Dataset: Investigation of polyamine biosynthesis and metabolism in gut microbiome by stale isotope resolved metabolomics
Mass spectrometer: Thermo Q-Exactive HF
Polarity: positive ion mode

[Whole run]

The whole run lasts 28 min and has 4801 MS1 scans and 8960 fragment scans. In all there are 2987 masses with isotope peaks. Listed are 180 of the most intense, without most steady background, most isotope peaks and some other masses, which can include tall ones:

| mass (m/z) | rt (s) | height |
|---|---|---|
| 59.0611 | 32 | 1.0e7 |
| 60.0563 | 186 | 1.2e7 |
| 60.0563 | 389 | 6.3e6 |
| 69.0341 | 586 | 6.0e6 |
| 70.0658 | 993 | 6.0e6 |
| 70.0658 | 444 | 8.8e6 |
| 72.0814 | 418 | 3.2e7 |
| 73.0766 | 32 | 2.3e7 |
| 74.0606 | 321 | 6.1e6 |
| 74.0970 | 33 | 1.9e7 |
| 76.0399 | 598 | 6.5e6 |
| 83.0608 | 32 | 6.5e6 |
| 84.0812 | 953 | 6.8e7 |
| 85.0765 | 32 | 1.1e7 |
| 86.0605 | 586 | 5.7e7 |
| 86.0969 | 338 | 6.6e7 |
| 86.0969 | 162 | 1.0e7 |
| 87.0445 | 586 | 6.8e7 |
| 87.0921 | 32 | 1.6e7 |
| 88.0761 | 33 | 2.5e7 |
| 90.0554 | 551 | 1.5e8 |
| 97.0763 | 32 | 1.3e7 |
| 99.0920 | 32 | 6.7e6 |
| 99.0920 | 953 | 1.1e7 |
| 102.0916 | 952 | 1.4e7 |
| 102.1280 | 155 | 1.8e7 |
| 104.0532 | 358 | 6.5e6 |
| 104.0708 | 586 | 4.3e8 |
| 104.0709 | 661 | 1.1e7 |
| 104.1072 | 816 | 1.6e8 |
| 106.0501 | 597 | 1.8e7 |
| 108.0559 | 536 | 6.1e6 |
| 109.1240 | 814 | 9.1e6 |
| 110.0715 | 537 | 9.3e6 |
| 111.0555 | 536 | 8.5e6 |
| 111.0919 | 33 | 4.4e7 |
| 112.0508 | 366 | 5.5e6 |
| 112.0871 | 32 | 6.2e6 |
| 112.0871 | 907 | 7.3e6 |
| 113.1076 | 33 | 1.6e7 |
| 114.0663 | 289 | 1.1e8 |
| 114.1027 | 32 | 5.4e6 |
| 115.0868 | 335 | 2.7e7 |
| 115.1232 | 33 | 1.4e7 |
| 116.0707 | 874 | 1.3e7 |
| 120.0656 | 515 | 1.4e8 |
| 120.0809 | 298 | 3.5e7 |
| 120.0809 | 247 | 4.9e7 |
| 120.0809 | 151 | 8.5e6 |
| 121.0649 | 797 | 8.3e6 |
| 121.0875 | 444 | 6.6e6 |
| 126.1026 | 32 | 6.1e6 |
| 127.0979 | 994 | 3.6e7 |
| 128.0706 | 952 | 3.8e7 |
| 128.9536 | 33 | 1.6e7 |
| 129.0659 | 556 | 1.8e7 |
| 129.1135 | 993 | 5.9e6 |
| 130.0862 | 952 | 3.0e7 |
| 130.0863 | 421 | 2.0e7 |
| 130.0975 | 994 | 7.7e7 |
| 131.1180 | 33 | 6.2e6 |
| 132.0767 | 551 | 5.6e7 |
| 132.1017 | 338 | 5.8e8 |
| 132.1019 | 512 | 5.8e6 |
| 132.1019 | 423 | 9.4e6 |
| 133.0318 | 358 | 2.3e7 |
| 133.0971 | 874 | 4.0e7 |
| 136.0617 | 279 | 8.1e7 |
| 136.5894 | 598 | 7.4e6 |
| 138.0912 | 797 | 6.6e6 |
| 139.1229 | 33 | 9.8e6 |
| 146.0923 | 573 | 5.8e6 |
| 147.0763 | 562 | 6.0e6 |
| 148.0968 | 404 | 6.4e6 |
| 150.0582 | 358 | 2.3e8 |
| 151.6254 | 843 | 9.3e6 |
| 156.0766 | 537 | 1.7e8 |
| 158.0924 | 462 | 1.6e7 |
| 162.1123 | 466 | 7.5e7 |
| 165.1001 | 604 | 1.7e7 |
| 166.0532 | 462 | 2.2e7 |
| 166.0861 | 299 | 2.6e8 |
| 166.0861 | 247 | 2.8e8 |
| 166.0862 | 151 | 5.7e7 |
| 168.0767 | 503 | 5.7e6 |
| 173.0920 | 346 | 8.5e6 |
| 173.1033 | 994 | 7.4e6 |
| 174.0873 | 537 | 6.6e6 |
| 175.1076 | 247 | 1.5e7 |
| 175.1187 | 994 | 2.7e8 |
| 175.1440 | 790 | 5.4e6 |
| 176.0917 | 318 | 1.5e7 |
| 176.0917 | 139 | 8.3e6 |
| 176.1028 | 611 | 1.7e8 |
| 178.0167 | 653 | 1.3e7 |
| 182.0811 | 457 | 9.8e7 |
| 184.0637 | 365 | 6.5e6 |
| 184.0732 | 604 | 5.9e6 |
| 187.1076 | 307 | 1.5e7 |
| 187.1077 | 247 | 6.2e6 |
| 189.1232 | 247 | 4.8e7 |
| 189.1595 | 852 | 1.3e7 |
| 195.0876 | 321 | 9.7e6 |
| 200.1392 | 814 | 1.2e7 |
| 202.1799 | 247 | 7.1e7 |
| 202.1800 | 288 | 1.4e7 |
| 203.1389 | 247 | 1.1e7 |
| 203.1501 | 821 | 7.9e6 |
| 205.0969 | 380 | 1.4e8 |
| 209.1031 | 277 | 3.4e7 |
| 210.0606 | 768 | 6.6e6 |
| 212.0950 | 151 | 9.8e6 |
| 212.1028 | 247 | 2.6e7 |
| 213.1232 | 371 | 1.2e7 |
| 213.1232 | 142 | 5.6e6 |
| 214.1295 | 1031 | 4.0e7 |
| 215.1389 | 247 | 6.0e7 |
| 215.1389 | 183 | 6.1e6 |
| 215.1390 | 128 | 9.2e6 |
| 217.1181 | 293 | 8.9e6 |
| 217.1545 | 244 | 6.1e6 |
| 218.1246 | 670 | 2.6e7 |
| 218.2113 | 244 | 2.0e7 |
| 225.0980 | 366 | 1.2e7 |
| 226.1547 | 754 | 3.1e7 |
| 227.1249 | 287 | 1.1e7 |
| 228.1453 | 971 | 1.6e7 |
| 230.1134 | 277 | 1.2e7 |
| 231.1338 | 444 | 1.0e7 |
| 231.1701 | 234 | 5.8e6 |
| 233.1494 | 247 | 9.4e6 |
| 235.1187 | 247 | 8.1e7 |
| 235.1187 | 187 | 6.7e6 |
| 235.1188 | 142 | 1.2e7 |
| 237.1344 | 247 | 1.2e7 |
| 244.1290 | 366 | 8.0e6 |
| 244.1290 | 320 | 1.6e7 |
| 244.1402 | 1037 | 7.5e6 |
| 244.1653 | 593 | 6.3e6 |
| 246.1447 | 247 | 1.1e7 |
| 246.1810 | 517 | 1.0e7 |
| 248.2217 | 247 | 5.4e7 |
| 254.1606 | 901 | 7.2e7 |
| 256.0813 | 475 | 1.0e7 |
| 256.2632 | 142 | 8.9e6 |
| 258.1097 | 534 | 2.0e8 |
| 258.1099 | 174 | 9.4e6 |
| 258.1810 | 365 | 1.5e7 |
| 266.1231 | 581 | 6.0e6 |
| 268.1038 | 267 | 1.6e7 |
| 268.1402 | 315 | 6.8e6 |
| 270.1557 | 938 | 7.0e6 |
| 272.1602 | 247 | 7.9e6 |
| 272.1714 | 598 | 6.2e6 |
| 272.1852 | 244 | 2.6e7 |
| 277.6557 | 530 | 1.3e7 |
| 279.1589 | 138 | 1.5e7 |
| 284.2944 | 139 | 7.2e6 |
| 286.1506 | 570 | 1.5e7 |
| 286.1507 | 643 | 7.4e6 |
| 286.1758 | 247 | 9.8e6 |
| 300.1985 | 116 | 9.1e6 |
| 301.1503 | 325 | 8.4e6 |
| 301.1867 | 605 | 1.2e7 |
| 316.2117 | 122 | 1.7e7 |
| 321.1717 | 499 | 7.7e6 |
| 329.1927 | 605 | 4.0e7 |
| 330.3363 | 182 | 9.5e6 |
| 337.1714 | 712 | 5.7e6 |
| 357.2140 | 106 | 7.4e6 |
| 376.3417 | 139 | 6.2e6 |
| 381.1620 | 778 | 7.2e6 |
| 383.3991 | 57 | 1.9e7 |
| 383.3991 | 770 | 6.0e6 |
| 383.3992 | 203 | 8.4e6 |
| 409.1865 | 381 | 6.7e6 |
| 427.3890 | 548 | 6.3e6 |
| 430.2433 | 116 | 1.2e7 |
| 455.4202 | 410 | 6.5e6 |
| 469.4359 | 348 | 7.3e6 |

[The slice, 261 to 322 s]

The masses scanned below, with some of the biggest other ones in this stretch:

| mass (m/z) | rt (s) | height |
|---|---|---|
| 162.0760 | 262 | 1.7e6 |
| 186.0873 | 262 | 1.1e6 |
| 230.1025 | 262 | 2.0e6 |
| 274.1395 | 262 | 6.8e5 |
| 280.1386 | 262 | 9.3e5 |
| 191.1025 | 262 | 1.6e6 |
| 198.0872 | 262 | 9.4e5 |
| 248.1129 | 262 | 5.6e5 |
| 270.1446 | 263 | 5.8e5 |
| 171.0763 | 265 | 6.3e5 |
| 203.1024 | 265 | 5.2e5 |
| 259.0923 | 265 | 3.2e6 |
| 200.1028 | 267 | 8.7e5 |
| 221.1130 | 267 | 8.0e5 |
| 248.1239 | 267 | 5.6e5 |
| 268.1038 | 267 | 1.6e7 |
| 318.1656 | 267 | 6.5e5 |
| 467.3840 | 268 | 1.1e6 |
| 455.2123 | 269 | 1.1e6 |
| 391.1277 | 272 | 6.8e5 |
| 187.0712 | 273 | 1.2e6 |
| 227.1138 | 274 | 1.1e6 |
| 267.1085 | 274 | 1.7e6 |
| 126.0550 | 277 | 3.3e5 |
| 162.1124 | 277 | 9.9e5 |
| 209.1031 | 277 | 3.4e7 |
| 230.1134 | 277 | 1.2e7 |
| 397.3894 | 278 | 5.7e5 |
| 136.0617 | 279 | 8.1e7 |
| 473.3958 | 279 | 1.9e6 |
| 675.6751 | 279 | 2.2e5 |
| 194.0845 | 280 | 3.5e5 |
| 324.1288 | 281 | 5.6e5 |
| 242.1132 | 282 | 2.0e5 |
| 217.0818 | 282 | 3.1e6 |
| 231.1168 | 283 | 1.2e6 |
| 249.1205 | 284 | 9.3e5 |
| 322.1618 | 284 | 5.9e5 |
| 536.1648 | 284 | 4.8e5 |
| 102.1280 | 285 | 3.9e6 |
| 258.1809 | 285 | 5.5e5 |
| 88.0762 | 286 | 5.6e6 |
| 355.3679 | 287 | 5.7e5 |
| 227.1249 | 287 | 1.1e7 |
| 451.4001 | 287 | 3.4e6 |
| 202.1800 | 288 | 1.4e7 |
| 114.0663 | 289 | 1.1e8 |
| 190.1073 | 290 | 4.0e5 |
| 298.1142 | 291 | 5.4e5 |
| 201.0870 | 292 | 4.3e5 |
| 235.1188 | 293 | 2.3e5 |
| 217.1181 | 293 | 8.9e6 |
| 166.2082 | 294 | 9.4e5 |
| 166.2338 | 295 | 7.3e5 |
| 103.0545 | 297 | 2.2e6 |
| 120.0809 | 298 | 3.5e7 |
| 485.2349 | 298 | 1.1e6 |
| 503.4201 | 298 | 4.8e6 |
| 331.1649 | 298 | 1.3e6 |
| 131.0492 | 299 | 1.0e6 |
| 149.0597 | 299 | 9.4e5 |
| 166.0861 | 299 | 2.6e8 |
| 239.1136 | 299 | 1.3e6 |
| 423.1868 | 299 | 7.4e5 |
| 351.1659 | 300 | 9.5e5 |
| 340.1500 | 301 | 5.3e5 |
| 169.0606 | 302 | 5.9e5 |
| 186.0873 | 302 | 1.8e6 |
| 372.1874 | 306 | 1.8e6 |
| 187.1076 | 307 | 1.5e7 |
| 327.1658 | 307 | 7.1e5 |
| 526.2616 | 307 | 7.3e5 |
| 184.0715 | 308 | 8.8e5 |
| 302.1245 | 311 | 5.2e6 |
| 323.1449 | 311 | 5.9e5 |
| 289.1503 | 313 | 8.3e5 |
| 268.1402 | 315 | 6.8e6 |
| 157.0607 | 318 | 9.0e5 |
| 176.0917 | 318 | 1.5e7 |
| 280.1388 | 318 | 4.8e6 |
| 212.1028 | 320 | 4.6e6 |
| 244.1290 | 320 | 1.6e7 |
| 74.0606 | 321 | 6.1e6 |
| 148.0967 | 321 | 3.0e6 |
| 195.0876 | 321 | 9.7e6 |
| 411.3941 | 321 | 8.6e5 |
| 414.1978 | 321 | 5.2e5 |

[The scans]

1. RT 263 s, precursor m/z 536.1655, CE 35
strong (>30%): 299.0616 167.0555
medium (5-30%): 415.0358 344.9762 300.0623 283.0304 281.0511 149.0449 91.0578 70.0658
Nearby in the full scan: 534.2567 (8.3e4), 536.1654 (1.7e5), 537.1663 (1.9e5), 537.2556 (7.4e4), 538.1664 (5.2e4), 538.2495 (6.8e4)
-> Low-mass fragments fit 149.0449 C5H9O5+, 70.0658 C4H8N+.

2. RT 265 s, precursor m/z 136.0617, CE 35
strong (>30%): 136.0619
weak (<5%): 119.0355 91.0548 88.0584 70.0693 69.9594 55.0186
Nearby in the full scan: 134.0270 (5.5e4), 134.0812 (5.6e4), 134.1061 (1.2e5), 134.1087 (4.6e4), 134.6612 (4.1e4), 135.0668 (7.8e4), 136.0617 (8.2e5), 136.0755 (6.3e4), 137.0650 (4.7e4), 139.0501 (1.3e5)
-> Tentative composition C5H6N5+.

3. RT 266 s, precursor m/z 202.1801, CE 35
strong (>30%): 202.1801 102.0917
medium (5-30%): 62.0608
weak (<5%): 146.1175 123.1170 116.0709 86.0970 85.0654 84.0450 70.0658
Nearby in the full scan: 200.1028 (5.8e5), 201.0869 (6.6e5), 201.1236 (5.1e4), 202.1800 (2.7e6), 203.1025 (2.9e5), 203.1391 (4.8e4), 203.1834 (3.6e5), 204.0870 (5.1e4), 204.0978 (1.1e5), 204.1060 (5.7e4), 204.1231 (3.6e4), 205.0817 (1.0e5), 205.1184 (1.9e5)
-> Likely 4-Hydroxy-1-(2-hydroxyethyl)-2,2,6,6-tetramethylpiperidine, CC1(C)CC(O)CC(C)(C)N1CCO (C11H23NO2, [M+H]+). Estimated probability 0.78. Class: Piperidines.
Possible structures for C11H23NO2 [M+H]+ (probability):
- 78% 4-Hydroxy-1-(2-hydroxyethyl)-2,2,6,6-tetramethylpiperidine, CC1(C)CC(O)CC(C)(C)N1CCO
- 4% 1-(2-hydroxyethyl)-2,2,5,6-tetramethylpiperidin-4-ol, CC1C(O)CC(C)(C)N(CCO)C1C
- 4% 1-(2-hydroxyethyl)-2,2,5,5-tetramethylpiperidin-4-ol, CC1(C)CN(CCO)C(C)(C)CC1O
- 14% none of these
Fragment ions:
- 202.1801 = C11H24NO2+ precursor
- 146.1175 = C7H16NO2+ (C4H8 lost)
- 123.1170 = C9H15+
- 116.0709 = C5H10NO2+ (C6H14 lost)
- 102.0917 = C5H12NO+
- 85.0654 = C5H9O+
- 62.0608 = C2H8NO+

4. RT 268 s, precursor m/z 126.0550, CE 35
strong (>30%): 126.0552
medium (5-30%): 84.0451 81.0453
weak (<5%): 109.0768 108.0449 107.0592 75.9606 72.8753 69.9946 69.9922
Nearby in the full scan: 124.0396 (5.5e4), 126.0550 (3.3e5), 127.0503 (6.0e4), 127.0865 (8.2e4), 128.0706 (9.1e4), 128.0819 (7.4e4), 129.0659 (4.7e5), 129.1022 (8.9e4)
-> Ion C6H8NO2+, likely [M+H]+ of C6H7NO2; structure open. Estimated probability 0.81.
Fragment ions:
- 126.0552 = C6H8NO2+ precursor
- 108.0449 = C6H6NO+ (H2O lost)
- 84.0451 = C4H6NO+ (C2H2O lost)
- 69.9922 = C2NO2+ (C4H8 lost)

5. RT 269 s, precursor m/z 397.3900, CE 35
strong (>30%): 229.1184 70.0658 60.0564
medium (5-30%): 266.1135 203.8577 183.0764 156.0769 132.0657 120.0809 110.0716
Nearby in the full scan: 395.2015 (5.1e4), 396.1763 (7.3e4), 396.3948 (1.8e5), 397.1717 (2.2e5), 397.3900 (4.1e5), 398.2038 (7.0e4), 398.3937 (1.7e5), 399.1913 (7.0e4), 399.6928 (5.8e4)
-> Low-mass fragments fit 156.0769 C6H10N3O2+, 132.0657 C5H10NO3+, 120.0809 C8H10N+, 110.0716 C5H8N3+, 70.0658 C4H8N+. Often a marker: 110.0716 (histidine immonium), 70.0658 (proline immonium); isomers are possible.

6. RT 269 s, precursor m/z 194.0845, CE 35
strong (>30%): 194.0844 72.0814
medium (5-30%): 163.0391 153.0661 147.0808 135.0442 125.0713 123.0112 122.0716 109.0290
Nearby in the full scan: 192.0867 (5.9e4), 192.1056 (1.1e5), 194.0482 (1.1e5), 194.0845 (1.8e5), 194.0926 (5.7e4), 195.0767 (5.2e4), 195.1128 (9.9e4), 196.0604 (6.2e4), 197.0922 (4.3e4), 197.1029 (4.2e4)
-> Tentative composition C7H16NO3S+. This scan alone may not settle the call. Estimated probability 0.70.
Possible structures (probability):
- 9% C=C[N+](C)(C)CCCS(=O)(=O)O as [M]+ (in silico)
- 3% 3-[2-hydroxypropyl(methyl)amino]propane-1-sulfonic acid, CC(O)CN(C)CCCS(=O)(=O)O as [M+H-H2O]+
- 88% none of these
Fragment ions:
- 194.0844 = C7H16NO3S+ precursor
- 123.0112 = C3H7O3S+ (C4H9N lost)
- 72.0814 = C4H10N+

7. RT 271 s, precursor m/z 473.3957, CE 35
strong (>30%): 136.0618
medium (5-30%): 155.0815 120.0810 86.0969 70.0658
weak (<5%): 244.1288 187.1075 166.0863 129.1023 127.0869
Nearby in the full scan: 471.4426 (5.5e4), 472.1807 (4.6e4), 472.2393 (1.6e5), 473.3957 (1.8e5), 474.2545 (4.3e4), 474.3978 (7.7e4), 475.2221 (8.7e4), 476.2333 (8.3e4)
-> Low-mass fragments fit 155.0815 C7H11N2O2+, 136.0618 C5H6N5+, 120.0810 C8H10N+, 86.0969 C5H12N+, 70.0658 C4H8N+. Often a marker: 136.0618 (protonated adenine), 70.0658 (proline immonium); isomers are possible. Ranked ion formulas (unconfirmed): C27H49N6O+, score 0.11.

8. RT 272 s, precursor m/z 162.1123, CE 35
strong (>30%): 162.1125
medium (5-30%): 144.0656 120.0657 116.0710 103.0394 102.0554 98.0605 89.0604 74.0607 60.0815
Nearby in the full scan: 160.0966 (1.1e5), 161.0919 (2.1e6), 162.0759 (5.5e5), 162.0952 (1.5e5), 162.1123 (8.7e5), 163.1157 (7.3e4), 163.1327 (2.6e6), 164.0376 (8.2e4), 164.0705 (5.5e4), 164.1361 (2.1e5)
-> Ion formula C7H16NO3+; adduct and structure open. Estimated probability 1.00.
Fragment ions:
- 162.1125 = C7H16NO3+ precursor
- 120.0657 = C4H10NO3+ (C3H6 lost)
- 116.0710 = C5H10NO2+ (C2H6O lost)
- 103.0394 = C4H7O3+ (C3H9N lost)
- 102.0554 = C4H8NO2+ (C3H8O lost)
- 98.0605 = C5H8NO+
- 89.0604 = C4H9O2+ (C3H7NO lost)
- 74.0607 = C3H8NO+ (C4H8O2 lost)
- 60.0815 = C3H10N+

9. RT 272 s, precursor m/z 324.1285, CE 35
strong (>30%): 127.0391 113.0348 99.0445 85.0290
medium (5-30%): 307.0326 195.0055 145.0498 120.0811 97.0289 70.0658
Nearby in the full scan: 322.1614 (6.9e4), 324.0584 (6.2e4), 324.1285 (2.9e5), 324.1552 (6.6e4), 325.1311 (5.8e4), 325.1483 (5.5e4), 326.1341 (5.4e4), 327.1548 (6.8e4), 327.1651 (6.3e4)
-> Tentative composition C12H22NO9+. Estimated probability 0.78.
Fragment ions:
- 145.0498 = C6H9O4+
- 127.0391 = C6H7O3+
- 99.0445 = C5H7O2+
- 97.0289 = C5H5O2+
- 85.0290 = C4H5O2+

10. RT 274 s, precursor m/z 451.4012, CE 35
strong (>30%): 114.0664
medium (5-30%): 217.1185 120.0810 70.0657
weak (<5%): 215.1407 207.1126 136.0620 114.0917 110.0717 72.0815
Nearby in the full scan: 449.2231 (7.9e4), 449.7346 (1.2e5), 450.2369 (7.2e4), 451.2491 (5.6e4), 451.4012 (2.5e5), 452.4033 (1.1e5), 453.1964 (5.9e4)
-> Low-mass fragments fit 120.0810 C8H10N+, 114.0664 C4H8N3O+, 70.0657 C4H8N+.

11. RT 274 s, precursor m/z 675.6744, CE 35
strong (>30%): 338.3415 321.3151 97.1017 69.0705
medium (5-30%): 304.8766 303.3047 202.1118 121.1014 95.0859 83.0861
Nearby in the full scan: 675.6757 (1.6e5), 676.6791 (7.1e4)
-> Possibly a dimer of the ion at 338.3415. Low-mass fragments fit 121.1014 C9H13+, 97.1017 C7H13+, 95.0859 C7H11+, 83.0861 C6H11+, 69.0705 C5H9+. Ranked ion formulas (unconfirmed): C44H87N2O2+, score 0.45.

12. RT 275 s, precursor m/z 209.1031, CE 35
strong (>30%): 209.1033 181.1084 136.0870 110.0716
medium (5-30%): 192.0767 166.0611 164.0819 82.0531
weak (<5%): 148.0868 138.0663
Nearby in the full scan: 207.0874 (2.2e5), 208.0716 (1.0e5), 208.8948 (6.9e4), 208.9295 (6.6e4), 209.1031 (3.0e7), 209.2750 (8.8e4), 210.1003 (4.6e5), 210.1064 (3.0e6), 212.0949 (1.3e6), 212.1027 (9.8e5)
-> Ion formula C9H13N4O2+; adduct and structure open. Estimated probability 1.00. Class: Carboxylic acids and derivatives.
Fragment ions:
- 209.1033 = C9H13N4O2+ precursor
- 192.0767 = C9H10N3O2+ (NH3 lost)
- 181.1084 = C8H13N4O+ (CO lost)
- 166.0611 = C7H8N3O2+ (C2H5N lost)
- 164.0819 = C8H10N3O+ (CH3NO lost)
- 148.0868 = C8H10N3+ (CH3NO2 lost)
- 138.0663 = C6H8N3O+ (C3H5NO lost)
- 136.0870 = C7H10N3+ (C2H3NO2 lost)
- 110.0716 = C5H8N3+ (C4H5NO2 lost)

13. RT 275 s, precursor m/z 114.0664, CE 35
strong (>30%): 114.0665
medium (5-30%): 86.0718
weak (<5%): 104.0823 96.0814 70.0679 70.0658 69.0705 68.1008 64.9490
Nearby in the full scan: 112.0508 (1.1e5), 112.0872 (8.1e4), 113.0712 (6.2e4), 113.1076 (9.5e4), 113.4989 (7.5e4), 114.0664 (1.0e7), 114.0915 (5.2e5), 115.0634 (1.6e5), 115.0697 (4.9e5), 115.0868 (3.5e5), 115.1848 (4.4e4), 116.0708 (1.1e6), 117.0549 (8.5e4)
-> Ion formula C4H8N3O+; adduct and structure open. This scan alone may not settle the call. Estimated probability 0.96.
Fragment ions:
- 114.0665 = C4H8N3O+ precursor
- 86.0718 = C3H8N3+ (CO lost)

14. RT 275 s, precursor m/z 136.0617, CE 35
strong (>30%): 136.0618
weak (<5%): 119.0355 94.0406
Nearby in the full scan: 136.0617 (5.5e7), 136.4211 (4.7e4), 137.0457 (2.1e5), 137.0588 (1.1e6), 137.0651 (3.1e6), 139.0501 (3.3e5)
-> Ion formula C5H6N5+; adduct and structure open. Estimated probability 1.00.
Fragment ions:
- 136.0618 = C5H6N5+ precursor
- 119.0355 = C5H3N4+ (NH3 lost)
- 94.0406 = C4H4N3+ (CH2N2 lost)

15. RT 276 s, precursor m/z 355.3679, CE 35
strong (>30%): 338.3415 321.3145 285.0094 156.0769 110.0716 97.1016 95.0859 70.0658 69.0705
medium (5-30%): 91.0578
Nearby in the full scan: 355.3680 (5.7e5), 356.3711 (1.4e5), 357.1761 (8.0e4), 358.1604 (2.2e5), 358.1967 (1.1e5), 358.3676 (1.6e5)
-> Tentatively the lipid FA 22:1 amide (C22H43NO, [M+NH4]+). Another ion of the same compound would help confirm this. Estimated probability 0.57.
Fragment ions:
- 338.3415 = C22H44NO+ (NH3 lost)
- 97.1016 = C7H13+
- 95.0859 = C7H11+
- 70.0658 = C4H8N+
- 69.0705 = C5H9+

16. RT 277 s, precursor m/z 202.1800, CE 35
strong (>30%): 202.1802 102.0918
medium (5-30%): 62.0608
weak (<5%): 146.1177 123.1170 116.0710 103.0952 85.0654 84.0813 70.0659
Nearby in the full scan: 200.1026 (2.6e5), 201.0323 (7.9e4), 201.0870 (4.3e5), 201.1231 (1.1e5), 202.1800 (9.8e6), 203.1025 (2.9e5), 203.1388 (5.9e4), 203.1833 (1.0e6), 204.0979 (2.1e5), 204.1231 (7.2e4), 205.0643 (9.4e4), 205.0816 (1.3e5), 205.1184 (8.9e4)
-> Likely 4-Hydroxy-1-(2-hydroxyethyl)-2,2,6,6-tetramethylpiperidine, CC1(C)CC(O)CC(C)(C)N1CCO (C11H23NO2, [M+H]+). Estimated probability 0.78. Class: Piperidines.
Possible structures for C11H23NO2 [M+H]+ (probability):
- 78% 4-Hydroxy-1-(2-hydroxyethyl)-2,2,6,6-tetramethylpiperidine, CC1(C)CC(O)CC(C)(C)N1CCO
- 4% 1-(2-hydroxyethyl)-2,2,5,6-tetramethylpiperidin-4-ol, CC1C(O)CC(C)(C)N(CCO)C1C
- 4% 1-(2-hydroxyethyl)-2,2,5,5-tetramethylpiperidin-4-ol, CC1(C)CN(CCO)C(C)(C)CC1O
- 14% none of these
Fragment ions:
- 202.1802 = C11H24NO2+ precursor
- 123.1170 = C9H15+
- 102.0918 = C5H12NO+
- 85.0654 = C5H9O+
- 62.0608 = C2H8NO+

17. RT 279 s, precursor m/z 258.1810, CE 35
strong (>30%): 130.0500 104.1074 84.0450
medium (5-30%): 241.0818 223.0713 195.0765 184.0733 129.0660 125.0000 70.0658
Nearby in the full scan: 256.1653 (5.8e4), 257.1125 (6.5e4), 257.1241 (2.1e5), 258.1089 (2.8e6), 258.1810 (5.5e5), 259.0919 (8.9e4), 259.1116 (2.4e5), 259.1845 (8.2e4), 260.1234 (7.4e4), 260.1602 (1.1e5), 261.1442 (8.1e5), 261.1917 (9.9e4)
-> Low-mass fragments fit 130.0500 C5H8NO3+, 129.0660 C5H9N2O2+, 104.1074 C5H14NO+, 84.0450 C4H6NO+, 70.0658 C4H8N+. Often a marker: 104.1074 (choline), 84.0450 (glutamate or glutamine fragment), 70.0658 (proline immonium); isomers are possible. The spectrum may be mixed.

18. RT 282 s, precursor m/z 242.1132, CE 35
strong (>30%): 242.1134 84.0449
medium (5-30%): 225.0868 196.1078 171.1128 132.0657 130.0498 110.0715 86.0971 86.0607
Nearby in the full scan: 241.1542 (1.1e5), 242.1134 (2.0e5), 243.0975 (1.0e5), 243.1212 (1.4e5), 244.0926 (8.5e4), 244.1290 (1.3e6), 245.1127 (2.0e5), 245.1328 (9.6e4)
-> Ion formula C10H16N3O4+; adduct and structure open. Estimated probability 0.99. Class: Carboxylic acids and derivatives.
Fragment ions:
- 242.1134 = C10H16N3O4+ precursor
- 225.0868 = C10H13N2O4+ (NH3 lost)
- 196.1078 = C9H14N3O2+ (CH2O2 lost)
- 171.1128 = C8H15N2O2+ (C2HNO2 lost)
- 132.0657 = C5H10NO3+
- 130.0498 = C5H8NO3+
- 110.0715 = C5H8N3+
- 86.0971 = C5H12N+
- 86.0607 = C4H8NO+
- 84.0449 = C4H6NO+

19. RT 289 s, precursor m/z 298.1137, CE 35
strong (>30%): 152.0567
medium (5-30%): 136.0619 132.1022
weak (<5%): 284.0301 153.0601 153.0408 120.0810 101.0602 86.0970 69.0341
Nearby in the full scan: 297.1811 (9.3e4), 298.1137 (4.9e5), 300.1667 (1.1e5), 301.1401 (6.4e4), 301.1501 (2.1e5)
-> Ion formula C11H16N5O5+; adduct and structure open. Estimated probability 1.00.
Fragment ions:
- 152.0567 = C5H6N5O+
- 136.0619 = C5H6N5+
- 86.0970 = C5H12N+

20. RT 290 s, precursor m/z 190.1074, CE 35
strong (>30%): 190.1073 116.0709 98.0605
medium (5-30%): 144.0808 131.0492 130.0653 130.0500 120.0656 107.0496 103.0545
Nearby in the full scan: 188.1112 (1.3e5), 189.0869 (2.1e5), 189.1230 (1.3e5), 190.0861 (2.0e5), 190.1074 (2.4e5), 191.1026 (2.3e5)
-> Ion formula C8H16NO4+; adduct and structure open. Estimated probability 1.00. Class: Carboxylic acids and derivatives.
Fragment ions:
- 190.1073 = C8H16NO4+ precursor
- 130.0500 = C5H8NO3+ (C3H8O lost)
- 120.0656 = C4H10NO3+ (C4H6O lost)
- 116.0709 = C5H10NO2+ (C3H6O2 lost)
- 107.0496 = C7H7O+
- 98.0605 = C5H8NO+ (C3H8O3 lost)

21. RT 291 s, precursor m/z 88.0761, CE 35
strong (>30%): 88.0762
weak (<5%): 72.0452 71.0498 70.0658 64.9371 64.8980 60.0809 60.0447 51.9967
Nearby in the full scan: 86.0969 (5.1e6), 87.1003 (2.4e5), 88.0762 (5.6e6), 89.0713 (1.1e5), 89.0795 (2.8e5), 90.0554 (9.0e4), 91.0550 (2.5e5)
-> Ion formula C4H10NO+; adduct and structure open. Estimated probability 0.91.
Possible structures for C4H9NO [M+H]+ (probability):
- 4% 3-methylazetidin-2-ol, CC1CNC1O
- 4% 3-aminobut-3-en-2-ol, C=C(N)C(C)O
- 4% 2-(1-Aziridinyl)ethanol, OCCN1CC1
- 4% 2-aminobut-3-en-2-ol, C=CC(C)(N)O
- 84% none of these
Fragment ions:
- 88.0762 = C4H10NO+ precursor
- 72.0452 = C3H6NO+ (CH4 lost)
- 71.0498 = C4H7O+ (NH3 lost)
- 70.0658 = C4H8N+ (H2O lost)
- 60.0809 = C3H10N+ (CO lost)
- 60.0447 = C2H6NO+ (C2H4 lost)

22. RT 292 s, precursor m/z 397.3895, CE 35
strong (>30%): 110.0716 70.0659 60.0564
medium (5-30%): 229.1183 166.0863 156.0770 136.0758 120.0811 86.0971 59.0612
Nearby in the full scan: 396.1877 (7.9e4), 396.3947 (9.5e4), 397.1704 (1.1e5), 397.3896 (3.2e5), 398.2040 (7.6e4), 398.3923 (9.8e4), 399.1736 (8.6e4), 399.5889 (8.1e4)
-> Low-mass fragments fit 156.0770 C6H10N3O2+, 136.0758 C8H10NO+, 120.0811 C8H10N+, 110.0716 C5H8N3+, 86.0971 C5H12N+. Often a marker: 120.0811 (phenylalanine immonium), 110.0716 (histidine immonium); isomers are possible.

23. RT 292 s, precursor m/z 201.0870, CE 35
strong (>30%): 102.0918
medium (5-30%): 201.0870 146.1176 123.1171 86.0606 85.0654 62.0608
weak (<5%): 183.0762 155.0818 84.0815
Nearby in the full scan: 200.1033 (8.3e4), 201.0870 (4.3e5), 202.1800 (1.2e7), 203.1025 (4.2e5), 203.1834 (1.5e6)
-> Ion formula C8H13N2O4+; adduct and structure open. Estimated probability 0.95. Class: Carboxylic acids and derivatives.
Fragment ions:
- 201.0870 = C8H13N2O4+ precursor
- 183.0762 = C8H11N2O3+ (H2O lost)
- 155.0818 = C7H11N2O2+ (CH2O2 lost)
- 102.0918 = C5H12NO+ (C3HNO3 lost)
- 86.0606 = C4H8NO+
- 85.0654 = C5H9O+
- 62.0608 = C2H8NO+

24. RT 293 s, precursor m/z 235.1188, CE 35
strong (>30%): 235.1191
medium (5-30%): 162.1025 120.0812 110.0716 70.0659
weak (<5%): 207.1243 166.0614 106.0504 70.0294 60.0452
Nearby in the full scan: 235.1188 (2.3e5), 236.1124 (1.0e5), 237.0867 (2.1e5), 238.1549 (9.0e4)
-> Likely Cyclo(his-pro), O=C1C(Cc2cnc[nH]2)N=C(O)C2CCCN12 (C11H14N4O2, [M+H]+). Estimated probability 0.84. Class: Carboxylic acids and derivatives.
Possible structures (probability):
- 84% Cyclo(his-pro), O=C1C(Cc2cnc[nH]2)N=C(O)C2CCCN12 as [M+H]+
- 3% Histidylproline, NC(Cc1c[nH]cn1)C(=O)N1CCCC1C(=O)O as [M+H-H2O]+
- 13% none of these
Fragment ions:
- 235.1191 = C11H15N4O2+ precursor
- 207.1243 = C10H15N4O+ (CO lost)
- 166.0614 = C7H8N3O2+ (C4H7N lost)
- 162.1025 = C9H12N3+ (C2H3NO2 lost)
- 120.0812 = C8H10N+
- 110.0716 = C5H8N3+ histidine immonium
- 70.0659 = C4H8N+ pyrrolinium (proline/pyrrolidine immonium)
- 70.0294 = C3H4NO+
- 60.0452 = C2H6NO+

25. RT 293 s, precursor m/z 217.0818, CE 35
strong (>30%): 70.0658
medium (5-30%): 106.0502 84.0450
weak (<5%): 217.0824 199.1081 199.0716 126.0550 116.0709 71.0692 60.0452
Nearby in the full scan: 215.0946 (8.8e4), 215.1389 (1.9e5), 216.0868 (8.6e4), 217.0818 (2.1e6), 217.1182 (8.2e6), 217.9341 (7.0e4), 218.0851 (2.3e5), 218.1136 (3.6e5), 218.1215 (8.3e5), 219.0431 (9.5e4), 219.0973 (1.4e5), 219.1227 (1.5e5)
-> Ion formula C8H13N2O5+; adduct and structure open. Estimated probability 1.00. Class: Carboxylic acids and derivatives.
Possible structures for C8H12N2O5 [M+H]+ (probability):
- 41% O=C1CCC(C(=O)NC(CO)C(=O)O)N1
- 59% none of these
Fragment ions:
- 217.0824 = C8H13N2O5+ precursor
- 106.0502 = C3H8NO3+
- 84.0450 = C4H6NO+
- 70.0658 = C4H8N+

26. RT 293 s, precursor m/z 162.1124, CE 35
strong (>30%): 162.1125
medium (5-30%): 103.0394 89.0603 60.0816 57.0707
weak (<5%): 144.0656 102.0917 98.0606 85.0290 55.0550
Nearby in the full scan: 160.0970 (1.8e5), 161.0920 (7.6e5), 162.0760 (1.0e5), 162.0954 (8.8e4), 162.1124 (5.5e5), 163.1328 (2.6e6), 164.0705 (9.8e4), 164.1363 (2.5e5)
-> Ion formula C7H16NO3+; adduct and structure open. Estimated probability 1.00. Class: Organonitrogen compounds.
Fragment ions:
- 162.1125 = C7H16NO3+ precursor
- 103.0394 = C4H7O3+ (C3H9N lost)
- 102.0917 = C5H12NO+ (C2H4O2 lost)
- 98.0606 = C5H8NO+
- 89.0603 = C4H9O2+ (C3H7NO lost)
- 85.0290 = C4H5O2+
- 60.0816 = C3H10N+
- 57.0707 = C4H9+
- 55.0550 = C4H7+

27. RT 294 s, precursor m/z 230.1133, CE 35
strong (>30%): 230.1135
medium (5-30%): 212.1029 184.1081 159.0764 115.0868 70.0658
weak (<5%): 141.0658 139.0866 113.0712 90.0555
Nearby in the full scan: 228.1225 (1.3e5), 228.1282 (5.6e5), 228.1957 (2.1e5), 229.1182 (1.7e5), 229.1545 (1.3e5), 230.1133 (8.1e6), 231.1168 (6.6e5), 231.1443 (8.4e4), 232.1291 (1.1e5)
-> Ion formula C9H16N3O4+; adduct and structure open. Estimated probability 0.99. Class: Carboxylic acids and derivatives.
Fragment ions:
- 230.1135 = C9H16N3O4+ precursor
- 212.1029 = C9H14N3O3+ (H2O lost)
- 184.1081 = C8H14N3O2+ (CH2O2 lost)
- 159.0764 = C6H11N2O3+ (C3H5NO lost)
- 141.0658 = C6H9N2O2+ (C3H7NO2 lost)
- 139.0866 = C7H11N2O+ (C2H5NO3 lost)
- 115.0868 = C5H11N2O+
- 113.0712 = C5H9N2O+
- 90.0555 = C3H8NO2+
- 70.0658 = C4H8N+

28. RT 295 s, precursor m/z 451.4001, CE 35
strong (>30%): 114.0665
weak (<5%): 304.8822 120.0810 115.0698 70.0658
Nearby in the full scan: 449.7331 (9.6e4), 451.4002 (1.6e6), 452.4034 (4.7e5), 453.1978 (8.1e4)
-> Low-mass fragments fit 114.0665 C4H8N3O+. Ranked ion formulas (unconfirmed): C26H51N4O2+, score 0.35.

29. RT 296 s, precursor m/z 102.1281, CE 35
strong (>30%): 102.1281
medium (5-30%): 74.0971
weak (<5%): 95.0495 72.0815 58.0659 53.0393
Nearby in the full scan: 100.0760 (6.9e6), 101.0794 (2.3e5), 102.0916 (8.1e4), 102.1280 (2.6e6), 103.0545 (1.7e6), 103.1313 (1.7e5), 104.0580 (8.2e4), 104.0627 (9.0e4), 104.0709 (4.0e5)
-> Ion formula C6H16N+; adduct and structure open. Estimated probability 0.92. Class: Organonitrogen compounds.
Possible structures for C6H15N [M+H]+ (probability):
- 41% Triethylamine, CCN(CC)CC
- 22% hexylamine, CCCCCCN
- 37% none of these
Fragment ions:
- 102.1281 = C6H16N+ precursor
- 74.0971 = C4H12N+ (C2H4 lost)
- 72.0815 = C4H10N+ (C2H6 lost)
- 58.0659 = C3H8N+ (C3H8 lost)

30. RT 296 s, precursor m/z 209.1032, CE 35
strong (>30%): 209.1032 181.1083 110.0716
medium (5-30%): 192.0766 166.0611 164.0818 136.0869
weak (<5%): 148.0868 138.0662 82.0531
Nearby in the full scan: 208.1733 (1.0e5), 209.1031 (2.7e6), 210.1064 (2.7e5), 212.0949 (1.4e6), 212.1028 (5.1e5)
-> Ion formula C9H13N4O2+; adduct and structure open. Estimated probability 1.00. Class: Carboxylic acids and derivatives.
Fragment ions:
- 209.1032 = C9H13N4O2+ precursor
- 192.0766 = C9H10N3O2+ (NH3 lost)
- 181.1083 = C8H13N4O+ (CO lost)
- 166.0611 = C7H8N3O2+ (C2H5N lost)
- 164.0818 = C8H10N3O+ (CH3NO lost)
- 138.0662 = C6H8N3O+ (C3H5NO lost)
- 136.0869 = C7H10N3+ (C2H3NO2 lost)
- 110.0716 = C5H8N3+ (C4H5NO2 lost)

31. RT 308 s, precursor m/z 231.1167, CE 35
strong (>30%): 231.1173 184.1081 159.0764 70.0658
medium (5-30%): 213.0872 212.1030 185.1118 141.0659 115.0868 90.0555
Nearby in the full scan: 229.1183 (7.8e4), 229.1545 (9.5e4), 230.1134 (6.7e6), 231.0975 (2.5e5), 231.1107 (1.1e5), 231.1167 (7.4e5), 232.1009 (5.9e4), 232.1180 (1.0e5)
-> Ion formula C9H16N3O4+; adduct and structure open. The selected precursor is its M+1 isotope peak. Estimated probability 0.97.

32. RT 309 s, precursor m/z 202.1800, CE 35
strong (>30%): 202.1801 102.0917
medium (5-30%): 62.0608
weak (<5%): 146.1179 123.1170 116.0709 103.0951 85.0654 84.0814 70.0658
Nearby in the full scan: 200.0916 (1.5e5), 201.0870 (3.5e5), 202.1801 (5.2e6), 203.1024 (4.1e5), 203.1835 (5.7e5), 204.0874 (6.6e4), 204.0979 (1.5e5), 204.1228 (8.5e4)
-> Likely 4-Hydroxy-1-(2-hydroxyethyl)-2,2,6,6-tetramethylpiperidine, CC1(C)CC(O)CC(C)(C)N1CCO (C11H23NO2, [M+H]+). Estimated probability 0.78. Class: Piperidines.
Possible structures for C11H23NO2 [M+H]+ (probability):
- 78% 4-Hydroxy-1-(2-hydroxyethyl)-2,2,6,6-tetramethylpiperidine, CC1(C)CC(O)CC(C)(C)N1CCO
- 4% 1-(2-hydroxyethyl)-2,2,5,6-tetramethylpiperidin-4-ol, CC1C(O)CC(C)(C)N(CCO)C1C
- 4% 1-(2-hydroxyethyl)-2,2,5,5-tetramethylpiperidin-4-ol, CC1(C)CN(CCO)C(C)(C)CC1O
- 14% none of these
Fragment ions:
- 202.1801 = C11H24NO2+ precursor
- 123.1170 = C9H15+
- 116.0709 = C5H10NO2+ (C6H14 lost)
- 102.0917 = C5H12NO+
- 85.0654 = C5H9O+
- 70.0658 = C4H8N+
- 62.0608 = C2H8NO+

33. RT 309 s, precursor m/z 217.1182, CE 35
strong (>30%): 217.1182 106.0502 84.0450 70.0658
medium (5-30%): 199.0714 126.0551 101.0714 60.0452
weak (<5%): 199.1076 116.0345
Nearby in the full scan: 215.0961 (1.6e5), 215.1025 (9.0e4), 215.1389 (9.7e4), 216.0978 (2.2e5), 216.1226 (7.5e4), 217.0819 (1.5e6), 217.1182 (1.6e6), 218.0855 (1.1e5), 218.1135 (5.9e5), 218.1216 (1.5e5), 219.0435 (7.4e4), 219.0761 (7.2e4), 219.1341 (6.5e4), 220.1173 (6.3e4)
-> [M+H]+ of C9H16N2O4; a weak lead is prolylthreonine, CC(O)C(NC(=O)C1CCCN1)C(=O)O or something close to it. Estimated probability 0.67. Class: Carboxylic acids and derivatives.
Fragment ions:
- 217.1182 = C9H17N2O4+ precursor
- 199.1076 = C9H15N2O3+ (H2O lost)
- 126.0551 = C6H8NO2+ (C3H9NO2 lost)
- 116.0345 = C4H6NO3+
- 106.0502 = C3H8NO3+
- 101.0714 = C4H9N2O+
- 84.0450 = C4H6NO+
- 70.0658 = C4H8N+
- 60.0452 = C2H6NO+

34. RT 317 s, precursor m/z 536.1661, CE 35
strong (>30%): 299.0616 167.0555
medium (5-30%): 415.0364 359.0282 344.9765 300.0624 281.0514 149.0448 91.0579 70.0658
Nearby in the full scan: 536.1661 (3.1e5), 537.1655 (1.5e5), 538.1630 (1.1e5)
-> Low-mass fragments fit 149.0448 C5H9O5+, 70.0658 C4H8N+.

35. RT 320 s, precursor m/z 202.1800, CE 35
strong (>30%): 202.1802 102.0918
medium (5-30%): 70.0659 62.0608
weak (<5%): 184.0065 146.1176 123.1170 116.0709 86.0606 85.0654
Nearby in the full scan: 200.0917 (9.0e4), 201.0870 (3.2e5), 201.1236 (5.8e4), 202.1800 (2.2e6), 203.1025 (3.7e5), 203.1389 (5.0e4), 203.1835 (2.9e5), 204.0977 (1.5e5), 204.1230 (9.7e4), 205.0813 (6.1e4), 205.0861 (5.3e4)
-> Likely 4-Hydroxy-1-(2-hydroxyethyl)-2,2,6,6-tetramethylpiperidine, CC1(C)CC(O)CC(C)(C)N1CCO (C11H23NO2, [M+H]+). Estimated probability 0.76. Class: Piperidines.
Possible structures for C11H23NO2 [M+H]+ (probability):
- 76% 4-Hydroxy-1-(2-hydroxyethyl)-2,2,6,6-tetramethylpiperidine, CC1(C)CC(O)CC(C)(C)N1CCO
- 4% 1-(2-hydroxyethyl)-2,2,5,6-tetramethylpiperidin-4-ol, CC1C(O)CC(C)(C)N(CCO)C1C
- 4% 1-(2-hydroxyethyl)-2,2,5,5-tetramethylpiperidin-4-ol, CC1(C)CN(CCO)C(C)(C)CC1O
- 16% none of these
Fragment ions:
- 202.1802 = C11H24NO2+ precursor
- 146.1176 = C7H16NO2+ (C4H8 lost)
- 123.1170 = C9H15+
- 102.0918 = C5H12NO+
- 85.0654 = C5H9O+
- 70.0659 = C4H8N+
- 62.0608 = C2H8NO+

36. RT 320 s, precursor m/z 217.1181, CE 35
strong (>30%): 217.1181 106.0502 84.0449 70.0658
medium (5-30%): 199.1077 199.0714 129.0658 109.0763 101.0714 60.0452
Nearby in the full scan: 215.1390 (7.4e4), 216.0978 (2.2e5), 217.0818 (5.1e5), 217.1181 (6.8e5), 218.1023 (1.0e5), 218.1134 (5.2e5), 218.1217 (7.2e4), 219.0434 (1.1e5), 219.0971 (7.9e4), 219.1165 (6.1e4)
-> [M+H]+ of C9H16N2O4; a weak lead is prolylthreonine, CC(O)C(NC(=O)C1CCCN1)C(=O)O or something close to it. Estimated probability 0.63. Class: Carboxylic acids and derivatives.
Fragment ions:
- 217.1181 = C9H17N2O4+ precursor
- 199.1077 = C9H15N2O3+ (H2O lost)
- 129.0658 = C5H9N2O2+ (C4H8O2 lost)
- 109.0763 = C6H9N2+
- 106.0502 = C3H8NO3+
- 101.0714 = C4H9N2O+
- 84.0449 = C4H6NO+
- 70.0658 = C4H8N+
- 60.0452 = C2H6NO+

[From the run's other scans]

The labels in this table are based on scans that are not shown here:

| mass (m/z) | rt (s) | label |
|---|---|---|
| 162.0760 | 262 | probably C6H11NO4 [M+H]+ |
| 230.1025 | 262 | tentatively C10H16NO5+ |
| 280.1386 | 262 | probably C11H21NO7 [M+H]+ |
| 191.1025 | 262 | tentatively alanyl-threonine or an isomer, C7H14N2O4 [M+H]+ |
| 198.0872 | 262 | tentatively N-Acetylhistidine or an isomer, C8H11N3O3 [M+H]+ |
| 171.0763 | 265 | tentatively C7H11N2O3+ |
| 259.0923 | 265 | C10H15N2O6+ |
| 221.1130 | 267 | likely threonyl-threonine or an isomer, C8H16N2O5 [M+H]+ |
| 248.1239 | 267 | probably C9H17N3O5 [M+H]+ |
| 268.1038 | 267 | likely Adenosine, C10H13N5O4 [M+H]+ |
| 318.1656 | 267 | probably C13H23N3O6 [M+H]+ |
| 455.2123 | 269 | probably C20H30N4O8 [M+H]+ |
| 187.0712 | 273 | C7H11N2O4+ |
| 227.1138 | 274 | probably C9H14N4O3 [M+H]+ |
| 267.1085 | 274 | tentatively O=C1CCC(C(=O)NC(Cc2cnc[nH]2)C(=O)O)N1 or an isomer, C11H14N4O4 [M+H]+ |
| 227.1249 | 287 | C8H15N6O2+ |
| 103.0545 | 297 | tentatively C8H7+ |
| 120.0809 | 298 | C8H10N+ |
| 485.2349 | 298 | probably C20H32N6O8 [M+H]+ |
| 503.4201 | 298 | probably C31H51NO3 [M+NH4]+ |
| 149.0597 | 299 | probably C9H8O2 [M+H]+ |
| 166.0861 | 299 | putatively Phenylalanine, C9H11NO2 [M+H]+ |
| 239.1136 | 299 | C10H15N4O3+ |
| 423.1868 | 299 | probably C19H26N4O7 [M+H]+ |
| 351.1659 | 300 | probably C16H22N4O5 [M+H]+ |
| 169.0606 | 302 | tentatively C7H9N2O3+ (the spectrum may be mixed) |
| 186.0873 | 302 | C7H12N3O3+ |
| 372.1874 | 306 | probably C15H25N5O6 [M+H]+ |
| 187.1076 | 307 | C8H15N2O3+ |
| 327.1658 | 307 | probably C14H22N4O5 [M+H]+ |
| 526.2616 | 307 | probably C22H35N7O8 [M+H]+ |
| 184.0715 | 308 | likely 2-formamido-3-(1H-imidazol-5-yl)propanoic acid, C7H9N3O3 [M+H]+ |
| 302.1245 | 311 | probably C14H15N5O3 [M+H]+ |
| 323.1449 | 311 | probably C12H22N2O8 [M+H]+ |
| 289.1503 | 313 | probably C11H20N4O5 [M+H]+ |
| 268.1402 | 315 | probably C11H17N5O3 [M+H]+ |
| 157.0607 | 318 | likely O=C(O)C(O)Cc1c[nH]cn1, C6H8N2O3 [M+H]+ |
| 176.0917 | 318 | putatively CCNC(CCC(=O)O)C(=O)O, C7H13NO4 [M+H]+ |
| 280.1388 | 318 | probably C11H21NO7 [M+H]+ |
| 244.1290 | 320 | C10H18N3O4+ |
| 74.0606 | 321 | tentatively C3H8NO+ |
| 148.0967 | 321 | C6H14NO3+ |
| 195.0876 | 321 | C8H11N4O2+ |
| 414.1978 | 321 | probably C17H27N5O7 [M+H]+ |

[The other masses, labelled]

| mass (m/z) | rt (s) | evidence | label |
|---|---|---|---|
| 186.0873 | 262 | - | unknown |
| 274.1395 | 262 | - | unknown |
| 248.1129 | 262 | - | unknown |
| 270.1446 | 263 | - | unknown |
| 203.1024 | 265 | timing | probably [M+H-H2O]+ of the molecule that gives 221.1130 (likely threonyl-threonine or an isomer) |
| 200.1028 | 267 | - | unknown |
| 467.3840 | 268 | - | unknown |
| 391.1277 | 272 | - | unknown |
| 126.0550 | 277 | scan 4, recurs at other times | probably C6H7NO2 [M+H]+ (perhaps background, or a peak's tail) |
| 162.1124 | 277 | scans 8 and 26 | C7H16NO3+ |
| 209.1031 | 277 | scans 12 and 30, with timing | probably [M+H-H2O]+ of the molecule that gives 227.1138 (C9H14N4O3) |
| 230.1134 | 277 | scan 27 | C9H16N3O4+ |
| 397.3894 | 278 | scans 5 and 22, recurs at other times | unknown (perhaps background, or a peak's tail) |
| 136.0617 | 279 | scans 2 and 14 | tentatively C5H6N5+ |
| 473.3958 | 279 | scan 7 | unknown |
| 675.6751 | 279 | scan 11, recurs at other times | unknown (perhaps background, or a peak's tail) |
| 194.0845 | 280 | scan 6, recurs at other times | tentatively C7H16NO3S+ (perhaps background, or a peak's tail) |
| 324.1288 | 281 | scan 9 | tentatively C12H22NO9+ |
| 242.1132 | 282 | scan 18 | C10H16N3O4+ |
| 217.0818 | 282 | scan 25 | C8H13N2O5+ |
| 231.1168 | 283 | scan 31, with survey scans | probably an isotope peak of 230.1134 |
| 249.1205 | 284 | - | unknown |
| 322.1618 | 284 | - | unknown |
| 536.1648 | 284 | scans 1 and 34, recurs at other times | unknown (perhaps background, or a peak's tail) |
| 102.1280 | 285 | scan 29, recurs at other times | C6H16N+ (perhaps background, or a peak's tail) |
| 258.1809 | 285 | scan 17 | unknown |
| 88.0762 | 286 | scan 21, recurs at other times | C4H10NO+ (perhaps background, or a peak's tail) |
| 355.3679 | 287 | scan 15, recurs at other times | tentatively FA 22:1 amide, C22H43NO [M+NH4]+, usually a lab contaminant (perhaps background, or a peak's tail) |
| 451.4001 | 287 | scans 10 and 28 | unknown |
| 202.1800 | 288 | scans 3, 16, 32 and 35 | likely 4-Hydroxy-1-(2-hydroxyethyl)-2,2,6,6-tetramethylpiperidine, C11H23NO2 [M+H]+, usually a lab contaminant |
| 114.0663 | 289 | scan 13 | probably C4H8N3O+ |
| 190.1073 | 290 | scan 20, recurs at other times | C8H16NO4+ (perhaps background, or a peak's tail) |
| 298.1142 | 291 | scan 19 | C11H16N5O5+ |
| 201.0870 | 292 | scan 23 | C8H13N2O4+ |
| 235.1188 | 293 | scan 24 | likely Cyclo(his-pro), C11H14N4O2 [M+H]+ |
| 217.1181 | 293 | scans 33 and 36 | tentatively prolylthreonine or an isomer, C9H16N2O4 [M+H]+ |
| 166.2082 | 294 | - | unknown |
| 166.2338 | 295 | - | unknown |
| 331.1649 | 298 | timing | probably [2M+H]+ of the molecule that gives 166.0861 (putatively Phenylalanine) |
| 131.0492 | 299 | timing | probably [M+H-H2O]+ of the molecule that gives 149.0597 (C9H8O2) |
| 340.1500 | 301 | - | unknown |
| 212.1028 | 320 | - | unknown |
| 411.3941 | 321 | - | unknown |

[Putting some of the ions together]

- At 267 s, 2 masses probably come from one molecule, likely threonyl-threonine or an isomer (C8H16N2O5): 221.1130 [M+H]+ and 203.1024 [M+H-H2O]+.
- At 274 s, 2 masses probably come from one molecule, C9H14N4O3: 227.1138 [M+H]+ and 209.1031 [M+H-H2O]+.
- At 299 s, 2 masses probably come from one molecule, putatively Phenylalanine (C9H11NO2): 166.0861 [M+H]+ and 331.1649 [2M+H]+.
- At 299 s, 2 masses probably come from one molecule, C9H8O2: 149.0597 [M+H]+ and 131.0492 [M+H-H2O]+.